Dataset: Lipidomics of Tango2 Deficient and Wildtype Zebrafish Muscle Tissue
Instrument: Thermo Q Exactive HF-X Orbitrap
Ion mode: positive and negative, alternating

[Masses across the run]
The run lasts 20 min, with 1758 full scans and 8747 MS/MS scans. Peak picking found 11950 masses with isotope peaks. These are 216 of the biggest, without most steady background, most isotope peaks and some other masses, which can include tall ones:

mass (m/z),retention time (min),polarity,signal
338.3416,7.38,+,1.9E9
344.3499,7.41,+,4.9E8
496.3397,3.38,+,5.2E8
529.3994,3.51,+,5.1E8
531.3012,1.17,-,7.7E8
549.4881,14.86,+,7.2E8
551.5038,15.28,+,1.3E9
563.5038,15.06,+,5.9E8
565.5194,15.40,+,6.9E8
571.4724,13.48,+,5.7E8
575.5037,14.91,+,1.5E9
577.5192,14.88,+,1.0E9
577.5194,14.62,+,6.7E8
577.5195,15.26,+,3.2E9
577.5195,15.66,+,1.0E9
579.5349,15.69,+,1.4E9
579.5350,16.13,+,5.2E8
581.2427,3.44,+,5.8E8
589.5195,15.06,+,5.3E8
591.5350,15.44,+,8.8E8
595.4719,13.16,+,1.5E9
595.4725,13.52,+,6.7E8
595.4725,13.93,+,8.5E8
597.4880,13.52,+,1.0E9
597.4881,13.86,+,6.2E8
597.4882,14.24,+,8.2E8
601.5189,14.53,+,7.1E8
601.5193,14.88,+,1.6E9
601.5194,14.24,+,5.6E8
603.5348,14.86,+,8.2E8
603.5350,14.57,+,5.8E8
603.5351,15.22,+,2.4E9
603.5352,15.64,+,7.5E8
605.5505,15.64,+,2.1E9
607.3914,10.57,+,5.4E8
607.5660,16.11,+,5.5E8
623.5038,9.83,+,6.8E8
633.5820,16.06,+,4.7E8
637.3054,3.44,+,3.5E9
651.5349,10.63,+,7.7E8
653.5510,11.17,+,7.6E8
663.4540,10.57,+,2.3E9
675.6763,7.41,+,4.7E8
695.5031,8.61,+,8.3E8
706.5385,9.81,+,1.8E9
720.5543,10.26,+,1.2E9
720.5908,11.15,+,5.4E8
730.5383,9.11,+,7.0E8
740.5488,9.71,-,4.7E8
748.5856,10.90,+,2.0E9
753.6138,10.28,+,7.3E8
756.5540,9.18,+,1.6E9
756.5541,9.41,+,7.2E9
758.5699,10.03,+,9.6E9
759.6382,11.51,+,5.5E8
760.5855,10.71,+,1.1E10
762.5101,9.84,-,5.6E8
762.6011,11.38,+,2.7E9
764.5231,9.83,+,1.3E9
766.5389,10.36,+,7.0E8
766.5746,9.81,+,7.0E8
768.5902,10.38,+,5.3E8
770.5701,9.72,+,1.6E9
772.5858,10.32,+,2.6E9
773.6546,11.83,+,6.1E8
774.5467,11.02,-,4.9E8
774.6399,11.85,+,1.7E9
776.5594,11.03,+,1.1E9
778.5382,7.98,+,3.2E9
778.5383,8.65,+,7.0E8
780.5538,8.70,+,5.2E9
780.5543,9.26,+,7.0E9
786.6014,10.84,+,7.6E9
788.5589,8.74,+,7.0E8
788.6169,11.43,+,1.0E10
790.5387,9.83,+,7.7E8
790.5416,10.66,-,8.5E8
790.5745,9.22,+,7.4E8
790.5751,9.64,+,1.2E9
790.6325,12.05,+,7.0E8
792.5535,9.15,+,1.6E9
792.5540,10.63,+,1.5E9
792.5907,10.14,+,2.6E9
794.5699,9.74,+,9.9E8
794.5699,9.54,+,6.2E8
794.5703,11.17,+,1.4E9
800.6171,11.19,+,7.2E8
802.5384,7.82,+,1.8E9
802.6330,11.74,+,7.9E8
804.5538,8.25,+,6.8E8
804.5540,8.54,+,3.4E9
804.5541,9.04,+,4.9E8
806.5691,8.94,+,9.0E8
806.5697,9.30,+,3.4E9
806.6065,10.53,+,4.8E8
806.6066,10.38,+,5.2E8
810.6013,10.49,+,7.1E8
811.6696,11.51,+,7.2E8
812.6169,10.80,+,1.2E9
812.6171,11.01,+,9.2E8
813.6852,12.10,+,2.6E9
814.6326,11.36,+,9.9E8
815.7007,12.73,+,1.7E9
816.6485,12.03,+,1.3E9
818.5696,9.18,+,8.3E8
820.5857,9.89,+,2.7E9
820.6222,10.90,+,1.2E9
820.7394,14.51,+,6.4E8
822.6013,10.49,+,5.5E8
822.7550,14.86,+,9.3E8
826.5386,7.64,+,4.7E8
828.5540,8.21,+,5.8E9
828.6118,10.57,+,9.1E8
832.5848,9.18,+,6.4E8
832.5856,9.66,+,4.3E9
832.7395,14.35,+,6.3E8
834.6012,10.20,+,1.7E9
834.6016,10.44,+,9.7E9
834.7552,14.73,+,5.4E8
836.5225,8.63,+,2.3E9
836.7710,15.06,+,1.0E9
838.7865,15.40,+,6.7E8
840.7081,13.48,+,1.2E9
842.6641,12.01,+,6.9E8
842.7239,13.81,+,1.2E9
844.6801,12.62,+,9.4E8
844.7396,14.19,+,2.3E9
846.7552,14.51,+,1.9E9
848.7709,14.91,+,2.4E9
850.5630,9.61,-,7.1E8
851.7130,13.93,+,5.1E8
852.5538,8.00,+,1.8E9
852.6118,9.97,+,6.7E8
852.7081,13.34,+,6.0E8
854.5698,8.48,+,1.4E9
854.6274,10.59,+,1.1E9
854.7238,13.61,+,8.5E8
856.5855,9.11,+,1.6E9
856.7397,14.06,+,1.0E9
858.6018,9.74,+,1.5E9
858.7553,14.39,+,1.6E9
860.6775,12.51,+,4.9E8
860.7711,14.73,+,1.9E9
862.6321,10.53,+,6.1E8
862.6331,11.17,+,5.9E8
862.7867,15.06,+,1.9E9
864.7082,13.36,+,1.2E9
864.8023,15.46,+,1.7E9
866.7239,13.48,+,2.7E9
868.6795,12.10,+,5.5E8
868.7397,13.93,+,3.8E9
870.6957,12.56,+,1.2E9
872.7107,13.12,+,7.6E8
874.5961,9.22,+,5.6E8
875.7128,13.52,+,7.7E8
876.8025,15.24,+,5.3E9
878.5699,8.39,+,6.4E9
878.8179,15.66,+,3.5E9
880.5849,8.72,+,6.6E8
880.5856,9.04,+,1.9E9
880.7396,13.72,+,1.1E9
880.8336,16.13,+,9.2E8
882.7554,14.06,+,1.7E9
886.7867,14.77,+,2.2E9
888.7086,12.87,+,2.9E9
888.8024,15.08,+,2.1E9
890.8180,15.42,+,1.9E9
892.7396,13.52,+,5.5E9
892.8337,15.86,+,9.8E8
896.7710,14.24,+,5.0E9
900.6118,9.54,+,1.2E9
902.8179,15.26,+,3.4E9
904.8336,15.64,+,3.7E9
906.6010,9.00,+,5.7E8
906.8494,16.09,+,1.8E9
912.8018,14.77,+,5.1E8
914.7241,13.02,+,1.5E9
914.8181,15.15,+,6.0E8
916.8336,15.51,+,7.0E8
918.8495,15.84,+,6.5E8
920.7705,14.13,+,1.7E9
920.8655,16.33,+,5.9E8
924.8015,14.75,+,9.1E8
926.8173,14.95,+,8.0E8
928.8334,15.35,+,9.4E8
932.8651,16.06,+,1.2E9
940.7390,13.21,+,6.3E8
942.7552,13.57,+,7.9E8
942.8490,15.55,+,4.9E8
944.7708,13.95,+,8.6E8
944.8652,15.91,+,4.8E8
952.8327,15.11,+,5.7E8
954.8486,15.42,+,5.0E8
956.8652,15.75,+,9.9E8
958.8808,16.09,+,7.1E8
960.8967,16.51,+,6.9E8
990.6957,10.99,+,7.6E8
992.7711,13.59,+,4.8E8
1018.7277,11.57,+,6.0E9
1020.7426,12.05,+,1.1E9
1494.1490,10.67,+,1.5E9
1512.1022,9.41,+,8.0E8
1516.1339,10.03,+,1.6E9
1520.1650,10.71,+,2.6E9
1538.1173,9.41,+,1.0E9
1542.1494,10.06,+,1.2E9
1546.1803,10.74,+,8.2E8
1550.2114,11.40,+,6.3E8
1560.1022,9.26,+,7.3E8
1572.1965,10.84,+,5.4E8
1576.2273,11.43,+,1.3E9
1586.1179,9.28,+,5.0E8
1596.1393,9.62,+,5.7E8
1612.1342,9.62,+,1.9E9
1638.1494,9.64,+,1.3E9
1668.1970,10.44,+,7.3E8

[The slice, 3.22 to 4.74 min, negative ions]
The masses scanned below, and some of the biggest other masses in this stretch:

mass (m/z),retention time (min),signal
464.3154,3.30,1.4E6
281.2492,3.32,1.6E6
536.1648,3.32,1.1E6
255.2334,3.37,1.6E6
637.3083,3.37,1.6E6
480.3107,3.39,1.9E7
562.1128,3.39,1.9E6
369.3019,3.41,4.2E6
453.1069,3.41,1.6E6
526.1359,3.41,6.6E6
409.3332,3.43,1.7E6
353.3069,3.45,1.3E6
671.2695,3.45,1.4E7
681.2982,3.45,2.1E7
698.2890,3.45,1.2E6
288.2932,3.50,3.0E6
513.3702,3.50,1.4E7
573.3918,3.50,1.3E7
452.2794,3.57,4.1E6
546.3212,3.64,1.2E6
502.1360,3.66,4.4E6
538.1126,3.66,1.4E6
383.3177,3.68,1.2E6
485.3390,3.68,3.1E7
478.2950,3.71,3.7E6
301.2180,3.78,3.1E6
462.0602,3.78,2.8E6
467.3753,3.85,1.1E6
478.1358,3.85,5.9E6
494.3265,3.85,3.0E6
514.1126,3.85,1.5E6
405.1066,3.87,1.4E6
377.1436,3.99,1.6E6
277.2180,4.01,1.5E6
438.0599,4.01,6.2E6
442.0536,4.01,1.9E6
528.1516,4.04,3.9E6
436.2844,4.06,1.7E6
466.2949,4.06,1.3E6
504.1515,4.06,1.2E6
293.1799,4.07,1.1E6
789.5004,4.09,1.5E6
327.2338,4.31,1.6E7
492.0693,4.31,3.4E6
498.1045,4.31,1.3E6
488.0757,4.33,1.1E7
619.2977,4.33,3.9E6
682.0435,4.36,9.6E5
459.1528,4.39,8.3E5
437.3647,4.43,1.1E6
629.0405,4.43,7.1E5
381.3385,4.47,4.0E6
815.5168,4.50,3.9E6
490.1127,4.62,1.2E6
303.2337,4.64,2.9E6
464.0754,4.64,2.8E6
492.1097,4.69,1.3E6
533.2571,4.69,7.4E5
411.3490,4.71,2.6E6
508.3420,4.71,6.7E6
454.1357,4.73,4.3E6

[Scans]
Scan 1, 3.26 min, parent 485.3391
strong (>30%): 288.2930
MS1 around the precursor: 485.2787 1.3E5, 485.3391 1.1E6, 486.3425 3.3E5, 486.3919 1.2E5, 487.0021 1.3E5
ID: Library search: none. Ranked ion formulas (unconfirmed): C29H45N2O4-, score 0.57. If right, neutral C29H46N2O4, [M-H]-.

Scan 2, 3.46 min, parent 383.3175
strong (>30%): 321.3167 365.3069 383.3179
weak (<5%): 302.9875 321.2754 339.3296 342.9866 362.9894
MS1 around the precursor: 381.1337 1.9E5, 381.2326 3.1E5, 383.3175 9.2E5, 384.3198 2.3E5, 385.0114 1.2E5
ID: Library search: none. Ranked ion formulas (unconfirmed): C23H43O4-, score 0.93. If right, neutral C23H44O4, [M-H]-. Under C23H43O4-: fragments: 365.3069 C23H41O3-, 339.3296 C22H43O2-, 321.3167 C22H41O-.

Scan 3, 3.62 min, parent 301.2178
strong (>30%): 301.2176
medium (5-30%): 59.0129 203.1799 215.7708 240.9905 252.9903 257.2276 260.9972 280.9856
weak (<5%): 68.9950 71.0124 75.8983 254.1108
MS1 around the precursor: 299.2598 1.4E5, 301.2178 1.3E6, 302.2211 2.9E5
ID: Composition C20H29O2-; not identified further.

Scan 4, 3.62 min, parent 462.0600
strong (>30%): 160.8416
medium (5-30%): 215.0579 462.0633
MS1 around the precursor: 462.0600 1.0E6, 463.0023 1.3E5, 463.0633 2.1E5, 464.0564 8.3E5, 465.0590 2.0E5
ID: Likely inorganic or metal-containing ion.

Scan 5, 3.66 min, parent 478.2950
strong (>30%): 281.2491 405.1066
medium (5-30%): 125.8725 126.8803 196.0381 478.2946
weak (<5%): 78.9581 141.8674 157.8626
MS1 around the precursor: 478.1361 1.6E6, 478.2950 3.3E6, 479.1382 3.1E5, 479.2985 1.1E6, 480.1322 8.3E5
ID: lysophosphatidylethanolamine; LPE 18:1; C23H46NO7P; [M-H]-.
Peak formulas, by exact mass:
  196.0381: C5H11NO5P-
  281.2491: C18H33O2-
  478.2946: C23H45NO7P- precursor

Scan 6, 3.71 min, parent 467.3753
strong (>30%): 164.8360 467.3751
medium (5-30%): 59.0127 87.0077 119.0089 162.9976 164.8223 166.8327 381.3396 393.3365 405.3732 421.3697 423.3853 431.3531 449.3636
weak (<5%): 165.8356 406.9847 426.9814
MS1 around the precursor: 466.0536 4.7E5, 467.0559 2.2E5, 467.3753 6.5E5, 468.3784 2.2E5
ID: Tentative composition C28H51O5-. This scan alone may not settle the call.

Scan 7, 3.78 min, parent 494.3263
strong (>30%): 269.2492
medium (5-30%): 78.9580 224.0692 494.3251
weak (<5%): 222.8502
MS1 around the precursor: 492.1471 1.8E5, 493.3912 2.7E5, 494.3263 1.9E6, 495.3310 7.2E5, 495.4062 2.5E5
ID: C24H49NO7P-; most likely C24H50NO7P as [M-H]-. No structure assigned. Likely class: Glycerophospholipids.
Peak formulas, by exact mass:
  269.2492: C17H33O2-
  494.3251: C24H49NO7P- precursor

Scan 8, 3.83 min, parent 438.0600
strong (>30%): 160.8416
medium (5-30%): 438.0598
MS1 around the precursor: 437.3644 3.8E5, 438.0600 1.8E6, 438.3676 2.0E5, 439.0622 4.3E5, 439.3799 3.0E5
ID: Likely inorganic or metal-containing ion. This scan alone may not settle the call.

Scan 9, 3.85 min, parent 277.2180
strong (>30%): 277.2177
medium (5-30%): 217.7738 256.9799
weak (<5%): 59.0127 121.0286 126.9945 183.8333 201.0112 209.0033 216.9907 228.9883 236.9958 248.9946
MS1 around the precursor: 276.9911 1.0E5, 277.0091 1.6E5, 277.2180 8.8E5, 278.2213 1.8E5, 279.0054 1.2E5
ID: Composition C18H29O2-; not identified further.

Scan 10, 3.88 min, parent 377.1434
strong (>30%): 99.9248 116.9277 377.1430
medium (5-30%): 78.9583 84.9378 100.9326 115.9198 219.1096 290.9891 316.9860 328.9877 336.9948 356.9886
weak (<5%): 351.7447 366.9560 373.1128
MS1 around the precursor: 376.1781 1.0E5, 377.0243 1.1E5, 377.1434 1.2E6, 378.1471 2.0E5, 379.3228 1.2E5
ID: Probably not a sample metabolite as such: iron adduct ion, FeC16H32NO3Cl-.

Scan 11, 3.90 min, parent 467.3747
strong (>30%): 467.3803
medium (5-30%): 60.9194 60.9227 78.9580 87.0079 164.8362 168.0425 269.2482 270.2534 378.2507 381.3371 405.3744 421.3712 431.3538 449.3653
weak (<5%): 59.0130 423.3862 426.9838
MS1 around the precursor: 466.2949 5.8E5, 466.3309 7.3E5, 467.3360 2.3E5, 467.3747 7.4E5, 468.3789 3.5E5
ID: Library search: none. Formula: undetermined. Neutral losses: H2O to 449.3653, CO2 to 423.3862, CH2O2 to 421.3712. Fragments with one fitting formula: 168.0425 C6H6N3O3-.

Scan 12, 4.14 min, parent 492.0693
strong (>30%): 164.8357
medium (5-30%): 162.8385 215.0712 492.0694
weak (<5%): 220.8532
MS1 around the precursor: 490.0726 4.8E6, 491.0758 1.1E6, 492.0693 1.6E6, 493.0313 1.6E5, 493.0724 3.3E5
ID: Likely inorganic or metal-containing ion.

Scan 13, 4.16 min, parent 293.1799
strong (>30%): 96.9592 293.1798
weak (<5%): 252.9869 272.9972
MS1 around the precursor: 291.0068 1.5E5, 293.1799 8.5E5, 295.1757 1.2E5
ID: C14H29O4S-; most likely C14H30O4S as [M-H]-. No structure assigned.

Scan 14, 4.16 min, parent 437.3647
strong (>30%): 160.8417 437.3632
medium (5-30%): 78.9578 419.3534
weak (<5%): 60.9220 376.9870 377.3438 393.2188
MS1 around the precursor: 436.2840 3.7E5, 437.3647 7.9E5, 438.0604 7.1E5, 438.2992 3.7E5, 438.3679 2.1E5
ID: Tentative composition C27H49O4-. This scan alone may not settle the call. Much of the strong signal is not assigned to this ion. The spectrum may be mixed.

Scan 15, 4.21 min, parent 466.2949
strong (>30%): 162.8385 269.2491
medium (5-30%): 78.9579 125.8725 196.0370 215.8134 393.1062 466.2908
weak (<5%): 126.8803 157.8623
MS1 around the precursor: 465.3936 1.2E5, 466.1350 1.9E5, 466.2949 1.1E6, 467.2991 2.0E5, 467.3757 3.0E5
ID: Level 3: LPE 17:0 | C22H46NO7P | [M-H]-.
Peak formulas, by exact mass:
  269.2491: C17H33O2-
  466.2908: C22H45NO7P- precursor

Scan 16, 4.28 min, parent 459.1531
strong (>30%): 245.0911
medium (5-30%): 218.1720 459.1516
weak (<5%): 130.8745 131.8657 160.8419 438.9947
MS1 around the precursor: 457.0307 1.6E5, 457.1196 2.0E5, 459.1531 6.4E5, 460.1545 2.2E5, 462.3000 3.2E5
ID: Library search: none. Ranked ion formulas (unconfirmed): C22H27N4O3S2-, score 0.15; C21H23N4O8-, score 0.12.

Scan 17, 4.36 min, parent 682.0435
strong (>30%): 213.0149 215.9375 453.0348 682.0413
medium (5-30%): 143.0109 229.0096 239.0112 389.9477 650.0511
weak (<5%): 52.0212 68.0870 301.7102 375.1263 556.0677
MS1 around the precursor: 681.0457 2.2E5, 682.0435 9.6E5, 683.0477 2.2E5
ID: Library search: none. Formula: undetermined.

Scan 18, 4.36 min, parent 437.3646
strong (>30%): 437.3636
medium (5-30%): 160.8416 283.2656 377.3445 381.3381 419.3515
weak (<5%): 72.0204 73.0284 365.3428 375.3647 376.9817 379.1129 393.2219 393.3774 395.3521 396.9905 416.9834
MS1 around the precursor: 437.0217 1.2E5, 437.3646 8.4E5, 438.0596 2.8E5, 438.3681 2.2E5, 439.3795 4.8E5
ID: Tentative composition C27H49O4-.

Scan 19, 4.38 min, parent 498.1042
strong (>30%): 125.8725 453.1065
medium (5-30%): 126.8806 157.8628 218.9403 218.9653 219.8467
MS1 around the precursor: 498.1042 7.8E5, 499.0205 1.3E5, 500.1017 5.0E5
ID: Likely inorganic or metal-containing ion.

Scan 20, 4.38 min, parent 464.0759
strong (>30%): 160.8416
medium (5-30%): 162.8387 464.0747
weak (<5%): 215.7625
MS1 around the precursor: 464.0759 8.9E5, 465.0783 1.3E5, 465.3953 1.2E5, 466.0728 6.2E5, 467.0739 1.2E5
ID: Likely inorganic or metal-containing ion.

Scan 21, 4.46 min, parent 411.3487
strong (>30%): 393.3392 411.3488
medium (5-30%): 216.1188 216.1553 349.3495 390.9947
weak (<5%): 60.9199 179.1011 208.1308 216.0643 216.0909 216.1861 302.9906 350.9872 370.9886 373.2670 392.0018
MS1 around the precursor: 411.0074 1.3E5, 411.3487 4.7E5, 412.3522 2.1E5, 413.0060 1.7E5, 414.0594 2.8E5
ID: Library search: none. Ranked ion formulas (unconfirmed): C25H47O4-, score 0.91. If right, neutral C25H48O4, [M-H]-. Under C25H47O4-: fragments: 393.3392 C25H45O3-, 349.3495 C24H45O-. Neutral losses: H2O to 393.3392.

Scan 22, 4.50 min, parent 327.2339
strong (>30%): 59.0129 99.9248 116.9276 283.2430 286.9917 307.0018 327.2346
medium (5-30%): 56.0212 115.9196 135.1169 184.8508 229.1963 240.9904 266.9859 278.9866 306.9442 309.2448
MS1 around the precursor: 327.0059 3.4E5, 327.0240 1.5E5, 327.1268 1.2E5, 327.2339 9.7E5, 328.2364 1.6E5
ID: Composition C22H31O2-; not identified further.

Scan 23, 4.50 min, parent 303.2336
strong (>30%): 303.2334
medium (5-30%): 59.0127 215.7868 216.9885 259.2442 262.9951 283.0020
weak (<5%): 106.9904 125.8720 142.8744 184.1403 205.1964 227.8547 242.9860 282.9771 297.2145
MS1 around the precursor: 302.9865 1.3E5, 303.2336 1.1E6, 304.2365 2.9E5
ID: Tentative composition C20H31O2-. This scan alone may not settle the call.

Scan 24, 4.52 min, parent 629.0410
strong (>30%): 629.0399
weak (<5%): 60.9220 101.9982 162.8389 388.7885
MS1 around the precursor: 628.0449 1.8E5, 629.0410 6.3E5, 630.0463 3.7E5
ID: Likely inorganic or metal-containing ion.

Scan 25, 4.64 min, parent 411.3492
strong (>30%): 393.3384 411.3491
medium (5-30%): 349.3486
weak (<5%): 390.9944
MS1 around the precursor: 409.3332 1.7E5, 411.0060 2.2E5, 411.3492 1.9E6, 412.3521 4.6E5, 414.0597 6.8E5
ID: C25H47O4-; most likely C25H48O4 as [M-H]-. No structure assigned. Likely class: Fatty Acyls.
Peak formulas, by exact mass:
  349.3486: C24H45O- (loss of CH2O3)
  393.3384: C25H45O3- (loss of H2O)
  411.3491: C25H47O4- precursor

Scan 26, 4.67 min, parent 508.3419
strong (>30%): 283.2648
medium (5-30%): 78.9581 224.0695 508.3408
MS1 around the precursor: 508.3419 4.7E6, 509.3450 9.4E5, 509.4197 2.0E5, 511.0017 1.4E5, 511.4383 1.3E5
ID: C25H51NO7P-; most likely C25H52NO7P as [M-H]-. No structure assigned. Likely class: Glycerophospholipids.
Ranked candidates for C25H52NO7P [M-H]-:
  47% CCCCCCCCCCCCCCCCCC(=O)OCC(O)COP(=O)(O)OCCN(C)C
  53% none of these
Peak formulas, by exact mass:
  224.0695: C7H15NO5P-
  283.2648: C18H35O2-
  508.3408: C25H51NO7P- precursor

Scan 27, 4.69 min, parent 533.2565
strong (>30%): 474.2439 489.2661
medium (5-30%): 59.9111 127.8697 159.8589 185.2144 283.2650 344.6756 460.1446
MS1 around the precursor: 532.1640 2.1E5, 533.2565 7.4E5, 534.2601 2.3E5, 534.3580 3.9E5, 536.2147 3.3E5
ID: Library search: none. Ranked ion formulas (unconfirmed): C32H37O7-, score 0.17.

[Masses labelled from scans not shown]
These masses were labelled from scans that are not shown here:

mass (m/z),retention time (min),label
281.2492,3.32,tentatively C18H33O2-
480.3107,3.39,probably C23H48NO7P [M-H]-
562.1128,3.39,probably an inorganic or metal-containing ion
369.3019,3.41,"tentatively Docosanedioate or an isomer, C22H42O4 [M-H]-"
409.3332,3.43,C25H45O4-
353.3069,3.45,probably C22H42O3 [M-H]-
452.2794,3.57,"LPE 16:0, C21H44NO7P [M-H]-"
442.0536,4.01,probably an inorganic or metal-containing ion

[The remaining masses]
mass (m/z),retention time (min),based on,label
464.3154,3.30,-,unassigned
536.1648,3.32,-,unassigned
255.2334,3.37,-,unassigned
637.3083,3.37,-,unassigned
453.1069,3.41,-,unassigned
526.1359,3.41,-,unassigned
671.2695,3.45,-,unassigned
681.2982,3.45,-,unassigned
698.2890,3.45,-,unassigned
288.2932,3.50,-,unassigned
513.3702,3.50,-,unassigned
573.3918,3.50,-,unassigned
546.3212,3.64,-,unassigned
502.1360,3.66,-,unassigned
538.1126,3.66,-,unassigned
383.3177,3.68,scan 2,unassigned
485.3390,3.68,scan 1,unassigned
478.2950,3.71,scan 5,"LPE 18:1, C23H46NO7P [M-H]-"
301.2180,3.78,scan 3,probably C20H29O2-
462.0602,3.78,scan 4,probably an inorganic or metal-containing ion
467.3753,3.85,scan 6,tentatively C28H51O5-
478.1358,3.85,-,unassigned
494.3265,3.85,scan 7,probably C24H50NO7P [M-H]-
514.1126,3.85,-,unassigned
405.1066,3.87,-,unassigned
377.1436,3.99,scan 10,probably an iron adduct ion
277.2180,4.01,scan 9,probably C18H29O2-
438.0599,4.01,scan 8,probably an inorganic or metal-containing ion
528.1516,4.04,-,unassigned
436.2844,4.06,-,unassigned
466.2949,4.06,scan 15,"LPE 17:0, C22H46NO7P [M-H]-"
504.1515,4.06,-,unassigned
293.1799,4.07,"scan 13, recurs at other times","probably C14H30O4S [M-H]- (perhaps background, or a peak's tail)"
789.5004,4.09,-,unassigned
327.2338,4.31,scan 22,probably C22H31O2-
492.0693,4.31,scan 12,probably an inorganic or metal-containing ion
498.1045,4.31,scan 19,probably an inorganic or metal-containing ion
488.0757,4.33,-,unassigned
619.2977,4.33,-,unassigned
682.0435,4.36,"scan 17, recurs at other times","unassigned (perhaps background, or a peak's tail)"
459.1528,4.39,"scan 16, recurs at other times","unassigned (perhaps background, or a peak's tail)"
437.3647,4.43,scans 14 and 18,tentatively C27H49O4- (the spectrum may be mixed)
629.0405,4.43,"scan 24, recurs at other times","probably an inorganic or metal-containing ion (perhaps background, or a peak's tail)"
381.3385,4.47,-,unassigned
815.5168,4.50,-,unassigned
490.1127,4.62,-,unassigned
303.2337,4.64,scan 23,tentatively C20H31O2-
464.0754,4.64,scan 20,probably an inorganic or metal-containing ion
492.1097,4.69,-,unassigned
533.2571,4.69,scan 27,unassigned
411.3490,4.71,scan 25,probably C25H48O4 [M-H]-
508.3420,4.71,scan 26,probably C25H52NO7P [M-H]-
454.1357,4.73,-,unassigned